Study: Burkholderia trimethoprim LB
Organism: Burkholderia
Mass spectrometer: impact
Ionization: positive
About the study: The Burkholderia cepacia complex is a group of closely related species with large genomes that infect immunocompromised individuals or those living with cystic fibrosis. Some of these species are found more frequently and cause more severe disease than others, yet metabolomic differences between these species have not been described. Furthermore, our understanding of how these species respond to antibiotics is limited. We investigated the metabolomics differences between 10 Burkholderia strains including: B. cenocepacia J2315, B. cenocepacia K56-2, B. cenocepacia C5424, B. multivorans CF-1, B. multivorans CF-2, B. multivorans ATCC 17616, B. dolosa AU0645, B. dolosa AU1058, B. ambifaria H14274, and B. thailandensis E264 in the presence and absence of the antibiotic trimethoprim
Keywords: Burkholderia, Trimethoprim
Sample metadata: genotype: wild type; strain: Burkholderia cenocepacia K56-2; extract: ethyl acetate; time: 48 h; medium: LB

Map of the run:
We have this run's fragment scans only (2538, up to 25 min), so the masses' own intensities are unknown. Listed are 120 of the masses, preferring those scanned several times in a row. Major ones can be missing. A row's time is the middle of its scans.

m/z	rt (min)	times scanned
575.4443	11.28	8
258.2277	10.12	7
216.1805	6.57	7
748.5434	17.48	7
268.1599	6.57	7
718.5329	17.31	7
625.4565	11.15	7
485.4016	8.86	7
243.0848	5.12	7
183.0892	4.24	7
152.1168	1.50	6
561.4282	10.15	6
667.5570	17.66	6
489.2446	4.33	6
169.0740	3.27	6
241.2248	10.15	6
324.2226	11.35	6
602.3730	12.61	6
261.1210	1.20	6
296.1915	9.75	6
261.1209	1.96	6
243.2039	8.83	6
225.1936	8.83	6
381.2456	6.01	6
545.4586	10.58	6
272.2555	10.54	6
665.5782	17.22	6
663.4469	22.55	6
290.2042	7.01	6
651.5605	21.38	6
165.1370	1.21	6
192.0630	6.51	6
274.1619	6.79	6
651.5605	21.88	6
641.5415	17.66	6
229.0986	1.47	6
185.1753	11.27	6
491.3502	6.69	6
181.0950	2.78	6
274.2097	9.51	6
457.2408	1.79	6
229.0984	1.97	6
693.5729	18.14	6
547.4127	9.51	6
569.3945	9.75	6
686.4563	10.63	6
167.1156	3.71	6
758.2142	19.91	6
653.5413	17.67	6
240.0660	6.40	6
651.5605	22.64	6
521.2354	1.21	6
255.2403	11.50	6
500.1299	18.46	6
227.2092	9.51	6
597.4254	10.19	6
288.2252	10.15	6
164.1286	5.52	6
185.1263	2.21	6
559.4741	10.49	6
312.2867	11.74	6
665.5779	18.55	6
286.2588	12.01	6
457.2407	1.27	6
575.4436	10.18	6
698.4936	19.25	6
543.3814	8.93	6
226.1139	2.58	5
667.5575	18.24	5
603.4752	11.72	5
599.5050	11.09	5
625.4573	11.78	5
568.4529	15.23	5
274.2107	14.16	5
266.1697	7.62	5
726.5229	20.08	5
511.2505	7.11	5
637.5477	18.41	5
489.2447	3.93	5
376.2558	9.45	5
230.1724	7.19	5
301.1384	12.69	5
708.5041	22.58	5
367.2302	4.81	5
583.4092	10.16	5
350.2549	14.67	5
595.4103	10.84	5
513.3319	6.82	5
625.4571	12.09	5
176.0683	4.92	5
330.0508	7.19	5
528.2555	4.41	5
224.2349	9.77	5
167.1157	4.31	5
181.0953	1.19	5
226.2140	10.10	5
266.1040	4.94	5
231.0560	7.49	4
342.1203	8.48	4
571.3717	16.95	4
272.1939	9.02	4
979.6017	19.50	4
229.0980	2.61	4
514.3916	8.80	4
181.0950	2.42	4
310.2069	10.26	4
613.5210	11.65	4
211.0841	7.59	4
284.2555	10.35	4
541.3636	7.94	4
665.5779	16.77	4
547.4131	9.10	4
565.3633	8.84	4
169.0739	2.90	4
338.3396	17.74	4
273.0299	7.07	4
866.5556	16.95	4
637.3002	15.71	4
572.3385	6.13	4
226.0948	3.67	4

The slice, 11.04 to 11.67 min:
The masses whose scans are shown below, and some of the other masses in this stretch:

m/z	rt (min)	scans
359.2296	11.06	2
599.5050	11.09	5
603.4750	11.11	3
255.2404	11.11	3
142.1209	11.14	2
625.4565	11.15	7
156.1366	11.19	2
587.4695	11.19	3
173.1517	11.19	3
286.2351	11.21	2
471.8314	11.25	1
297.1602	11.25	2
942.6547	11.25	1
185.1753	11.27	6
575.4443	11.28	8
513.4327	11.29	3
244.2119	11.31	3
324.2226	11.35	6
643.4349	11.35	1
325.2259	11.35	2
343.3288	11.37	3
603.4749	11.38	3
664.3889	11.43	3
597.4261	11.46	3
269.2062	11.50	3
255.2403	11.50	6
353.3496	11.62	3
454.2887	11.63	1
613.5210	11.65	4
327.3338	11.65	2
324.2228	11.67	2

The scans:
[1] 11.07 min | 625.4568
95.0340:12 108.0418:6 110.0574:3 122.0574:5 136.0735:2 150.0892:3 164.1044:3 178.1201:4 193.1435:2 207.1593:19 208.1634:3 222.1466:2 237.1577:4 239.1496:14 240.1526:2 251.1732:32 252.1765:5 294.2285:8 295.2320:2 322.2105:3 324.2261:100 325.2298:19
Best ion formula, uncertain: C30H62N6NaO6+.
Fragment ions: 294.2285: C15H28N5O+; 239.1496: C11H19N4O2+; 122.0574: C5H9NNaO+; 108.0418: C4H7NNaO+

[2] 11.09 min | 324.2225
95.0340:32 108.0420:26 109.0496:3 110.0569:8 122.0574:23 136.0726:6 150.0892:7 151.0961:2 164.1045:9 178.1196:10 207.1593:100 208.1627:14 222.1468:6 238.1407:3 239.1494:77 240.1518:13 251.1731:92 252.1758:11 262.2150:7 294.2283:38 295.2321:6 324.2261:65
C15H31N3NaO3+; most likely C15H31N3O3 as [M+Na]+. No structure assigned. This ion alone may not settle the call.
Fragment ions: 324.2261: precursor; 251.1731: C12H24N2NaO2+; 222.1468: C11H21NNaO2+; 178.1196: C9H17NNaO+; 164.1045: C8H15NNaO+; 150.0892: C7H13NNaO+; 136.0726: C6H11NNaO+; 122.0574: C5H9NNaO+; 110.0569: C4H9NNaO+; 108.0420: C4H7NNaO+

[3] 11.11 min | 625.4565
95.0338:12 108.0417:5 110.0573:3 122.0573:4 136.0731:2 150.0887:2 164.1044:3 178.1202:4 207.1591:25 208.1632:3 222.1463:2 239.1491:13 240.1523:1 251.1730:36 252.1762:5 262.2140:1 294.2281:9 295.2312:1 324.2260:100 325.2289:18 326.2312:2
Best ion formula, uncertain: C30H62N6NaO6+.
Fragment ions: 251.1730: C12H24N2NaO2+; 122.0573: C5H9NNaO+; 108.0417: C4H7NNaO+; 95.0338: C2H7O4+

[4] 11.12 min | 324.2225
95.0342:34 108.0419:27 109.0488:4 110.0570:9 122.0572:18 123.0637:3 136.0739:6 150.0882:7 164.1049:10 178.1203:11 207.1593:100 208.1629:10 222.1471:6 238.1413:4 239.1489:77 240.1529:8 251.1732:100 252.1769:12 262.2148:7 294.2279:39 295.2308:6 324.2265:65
C15H31N3NaO3+; most likely C15H31N3O3 as [M+Na]+. No structure assigned. This ion alone may not settle the call.
Fragment ions: 324.2265: precursor; 251.1732: C12H24N2NaO2+; 178.1203: C9H17NNaO+; 164.1049: C8H15NNaO+; 150.0882: C7H13NNaO+; 136.0739: C6H11NNaO+; 122.0572: C5H9NNaO+; 110.0570: C4H9NNaO+; 108.0419: C4H7NNaO+

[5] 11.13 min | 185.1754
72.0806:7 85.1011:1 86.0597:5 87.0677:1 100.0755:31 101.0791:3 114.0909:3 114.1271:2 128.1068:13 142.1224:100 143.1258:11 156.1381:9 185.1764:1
Small ions: 156.1381 C9H18NO+, 142.1224 C8H16NO+, 128.1068 C7H14NO+, 72.0806 C4H10N+.

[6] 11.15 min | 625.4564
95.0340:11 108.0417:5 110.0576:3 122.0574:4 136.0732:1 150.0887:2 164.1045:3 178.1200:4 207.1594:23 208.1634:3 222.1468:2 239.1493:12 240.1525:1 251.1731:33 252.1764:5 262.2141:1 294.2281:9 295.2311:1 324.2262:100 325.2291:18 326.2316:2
Best ion formula, uncertain: C30H62N6NaO6+.
Fragment ions: 251.1731: C12H24N2NaO2+; 108.0417: C4H7NNaO+; 95.0340: C2H7O4+

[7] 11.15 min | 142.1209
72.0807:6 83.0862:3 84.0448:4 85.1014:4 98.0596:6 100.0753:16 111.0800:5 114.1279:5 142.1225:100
C8H16NO+; most likely C8H15NO as [M+H]+. No structure assigned.
Fragment ions: 142.1225: precursor; 114.1279: C7H16N+; 111.0800: C7H11O+; 100.0753: C5H10NO+; 98.0596: C5H8NO+; 85.1014: C6H13+; 84.0448: C4H6NO+; 83.0862: C6H11+; 72.0807: C4H10N+

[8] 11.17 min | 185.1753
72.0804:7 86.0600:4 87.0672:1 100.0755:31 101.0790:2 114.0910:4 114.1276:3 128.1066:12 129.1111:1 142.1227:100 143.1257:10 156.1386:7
Small ions: 128.1066 C7H14NO+, 72.0804 C4H10N+.

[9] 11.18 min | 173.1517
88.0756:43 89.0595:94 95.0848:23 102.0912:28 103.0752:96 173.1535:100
C10H21O2+; most likely C10H20O2 as [M+H]+. No structure assigned. Likely class: Fatty Acyls.
Candidates for C10H20O2 [M+H]+, with the chance of each: Methyl nonanoate, CCCCCCCCC(=O)OC 0.44; Capric acid, CCCCCCCCCC(=O)O 0.17; none of these 0.39
Fragment ions: 173.1535: precursor; 103.0752: C5H11O2+; 95.0848: C7H11+

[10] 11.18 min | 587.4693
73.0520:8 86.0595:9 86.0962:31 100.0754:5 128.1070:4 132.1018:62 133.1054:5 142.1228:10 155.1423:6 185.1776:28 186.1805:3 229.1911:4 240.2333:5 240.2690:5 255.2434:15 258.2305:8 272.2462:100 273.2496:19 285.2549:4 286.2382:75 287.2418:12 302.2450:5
Small ions: 142.1228 C8H16NO+, 132.1018 C6H14NO2+, 86.0962 C5H12N+, 86.0595 C4H8NO+. Commonly read as 86.0962 (leucine or isoleucine immonium), though other structures fit.

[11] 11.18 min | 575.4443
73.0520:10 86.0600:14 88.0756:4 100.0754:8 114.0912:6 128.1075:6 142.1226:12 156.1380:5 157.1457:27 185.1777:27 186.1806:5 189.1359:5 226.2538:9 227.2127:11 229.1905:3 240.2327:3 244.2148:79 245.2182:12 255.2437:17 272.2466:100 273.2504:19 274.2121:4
Small ions: 156.1380 C9H18NO+, 142.1226 C8H16NO+, 128.1075 C7H14NO+, 114.0912 C6H12NO+, 100.0754 C5H10NO+, 86.0600 C4H8NO+.

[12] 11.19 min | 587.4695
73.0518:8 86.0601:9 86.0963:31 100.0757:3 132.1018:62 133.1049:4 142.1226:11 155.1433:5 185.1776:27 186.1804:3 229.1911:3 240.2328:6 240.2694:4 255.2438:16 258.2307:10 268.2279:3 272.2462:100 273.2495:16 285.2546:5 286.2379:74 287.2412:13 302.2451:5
Small ions: 155.1433 C10H19O+, 142.1226 C8H16NO+, 132.1018 C6H14NO2+, 86.0963 C5H12N+, 86.0601 C4H8NO+. Commonly read as 86.0963 (leucine or isoleucine immonium), though other structures fit.

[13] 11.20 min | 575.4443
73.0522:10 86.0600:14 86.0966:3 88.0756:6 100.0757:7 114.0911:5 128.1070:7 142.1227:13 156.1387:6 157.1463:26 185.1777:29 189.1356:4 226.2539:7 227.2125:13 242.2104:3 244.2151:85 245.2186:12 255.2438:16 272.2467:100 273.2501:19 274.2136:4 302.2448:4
Small ions: 142.1227 C8H16NO+, 128.1070 C7H14NO+, 100.0757 C5H10NO+, 88.0756 C4H10NO+, 86.0600 C4H8NO+.

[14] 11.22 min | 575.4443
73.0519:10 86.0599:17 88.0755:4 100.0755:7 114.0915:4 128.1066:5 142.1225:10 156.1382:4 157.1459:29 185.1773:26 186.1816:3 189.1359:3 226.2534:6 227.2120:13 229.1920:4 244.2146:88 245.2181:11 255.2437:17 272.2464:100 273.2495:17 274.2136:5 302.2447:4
Small ions: 142.1225 C8H16NO+, 100.0755 C5H10NO+, 86.0599 C4H8NO+.

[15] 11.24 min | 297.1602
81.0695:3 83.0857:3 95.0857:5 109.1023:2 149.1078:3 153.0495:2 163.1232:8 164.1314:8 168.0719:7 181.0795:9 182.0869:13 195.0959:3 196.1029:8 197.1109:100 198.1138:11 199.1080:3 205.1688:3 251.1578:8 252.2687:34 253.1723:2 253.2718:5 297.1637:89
Best ion formula, uncertain: C15H25N2O2S+.
Fragment ions: 297.1637: precursor; 251.1578: C14H23N2S+; 197.1109: C10H17N2S+; 182.0869: C9H14N2S+•; 181.0795: C9H13N2S+; 163.1232: C10H15N2+; 95.0857: C7H11+

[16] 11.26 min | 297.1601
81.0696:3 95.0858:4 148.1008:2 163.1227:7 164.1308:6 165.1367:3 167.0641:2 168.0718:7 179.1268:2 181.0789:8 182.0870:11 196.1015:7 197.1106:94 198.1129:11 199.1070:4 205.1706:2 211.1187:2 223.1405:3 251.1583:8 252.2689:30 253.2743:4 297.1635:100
Best ion formula, uncertain: C15H25N2O2S+.
Fragment ions: 297.1635: precursor; 197.1106: C10H17N2S+; 182.0870: C9H14N2S+•; 181.0789: C9H13N2S+; 163.1227: C10H15N2+; 95.0858: C7H11+

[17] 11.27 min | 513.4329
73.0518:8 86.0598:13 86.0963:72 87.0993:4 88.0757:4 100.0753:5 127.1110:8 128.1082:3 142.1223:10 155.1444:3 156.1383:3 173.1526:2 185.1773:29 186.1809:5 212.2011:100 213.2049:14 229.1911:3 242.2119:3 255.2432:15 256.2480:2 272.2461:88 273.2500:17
Best ion formula, uncertain: C28H57N4O4+.
Fragment ions: 255.2432: C15H31N2O+; 212.2011: C13H26NO+; 142.1223: C8H16NO+; 127.1110: C8H15O+; 100.0753: C5H10NO+; 86.0963: C5H12N+; 86.0598: C4H8NO+

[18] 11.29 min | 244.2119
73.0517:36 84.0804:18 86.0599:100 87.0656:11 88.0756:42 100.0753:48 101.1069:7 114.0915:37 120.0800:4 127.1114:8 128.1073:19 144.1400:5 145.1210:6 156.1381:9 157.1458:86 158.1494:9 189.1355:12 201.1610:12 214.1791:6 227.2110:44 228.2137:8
Small ions: 101.1069 C5H13N2+.

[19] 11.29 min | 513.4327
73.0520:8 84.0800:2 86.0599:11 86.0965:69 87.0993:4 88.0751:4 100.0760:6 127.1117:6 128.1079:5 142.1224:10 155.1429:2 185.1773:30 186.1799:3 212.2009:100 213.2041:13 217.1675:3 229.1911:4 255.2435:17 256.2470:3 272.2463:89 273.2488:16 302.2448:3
Best ion formula, uncertain: C28H57N4O4+.
Fragment ions: 255.2435: C15H31N2O+; 229.1911: C12H25N2O2+; 212.2009: C13H26NO+; 142.1224: C8H16NO+; 127.1117: C8H15O+; 100.0760: C5H10NO+; 86.0965: C5H12N+; 86.0599: C4H8NO+

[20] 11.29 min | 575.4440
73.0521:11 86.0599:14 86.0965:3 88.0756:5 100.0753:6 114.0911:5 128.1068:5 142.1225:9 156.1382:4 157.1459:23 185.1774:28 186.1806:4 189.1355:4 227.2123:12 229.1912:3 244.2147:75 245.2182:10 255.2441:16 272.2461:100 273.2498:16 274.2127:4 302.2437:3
Small ions: 142.1225 C8H16NO+, 128.1068 C7H14NO+, 100.0753 C5H10NO+, 86.0599 C4H8NO+.

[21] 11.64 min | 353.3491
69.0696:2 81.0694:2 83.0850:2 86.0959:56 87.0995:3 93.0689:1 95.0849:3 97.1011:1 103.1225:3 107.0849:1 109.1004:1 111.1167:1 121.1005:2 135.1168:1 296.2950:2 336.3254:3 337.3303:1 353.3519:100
Level 3: related to the [M+H]+ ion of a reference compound, CCCCCCCCCCCC(=O)NCCCCCN, with +C5H8 (+68.0626 Da). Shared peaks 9, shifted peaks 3. That gives C22H44N2O ([M+H]+). Treat the relationship as a lead only.
Fragment ions: 353.3519: precursor; 336.3254: C22H42NO+; 135.1168: C10H15+; 111.1167: C8H15+; 109.1004: C8H13+; 103.1225: C5H15N2+; 97.1011: C7H13+; 95.0849: C7H11+; 93.0689: C7H9+; 86.0959: C5H12N+; 83.0850: C6H11+; 81.0694: C6H9+; 69.0696: C5H9+

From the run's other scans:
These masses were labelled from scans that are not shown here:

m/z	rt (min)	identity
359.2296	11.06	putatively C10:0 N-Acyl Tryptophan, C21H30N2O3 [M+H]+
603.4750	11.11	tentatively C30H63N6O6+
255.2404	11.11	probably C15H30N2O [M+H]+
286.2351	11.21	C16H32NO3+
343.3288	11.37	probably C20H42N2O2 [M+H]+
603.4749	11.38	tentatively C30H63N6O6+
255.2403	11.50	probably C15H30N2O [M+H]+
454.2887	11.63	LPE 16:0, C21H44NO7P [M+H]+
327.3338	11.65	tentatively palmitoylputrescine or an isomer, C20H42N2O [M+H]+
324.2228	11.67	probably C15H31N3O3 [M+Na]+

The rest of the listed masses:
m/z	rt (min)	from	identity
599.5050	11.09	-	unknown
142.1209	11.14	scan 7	probably C8H15NO [M+H]+
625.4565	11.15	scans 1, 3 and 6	tentatively C30H62N6NaO6+
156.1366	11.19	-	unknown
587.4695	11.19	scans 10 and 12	unknown
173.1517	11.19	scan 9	probably C10H20O2 [M+H]+
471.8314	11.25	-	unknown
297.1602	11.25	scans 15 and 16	tentatively C15H25N2O2S+
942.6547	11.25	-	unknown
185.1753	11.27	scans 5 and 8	unknown
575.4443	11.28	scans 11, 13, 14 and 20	unknown
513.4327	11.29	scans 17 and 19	tentatively C28H57N4O4+
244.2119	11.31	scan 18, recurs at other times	unknown (perhaps background, or a peak's tail)
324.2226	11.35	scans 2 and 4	probably C15H31N3O3 [M+Na]+
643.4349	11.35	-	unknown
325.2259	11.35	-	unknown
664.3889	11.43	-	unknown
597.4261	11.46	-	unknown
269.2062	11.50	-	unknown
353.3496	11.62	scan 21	probably C22H44N2O [M+H]+
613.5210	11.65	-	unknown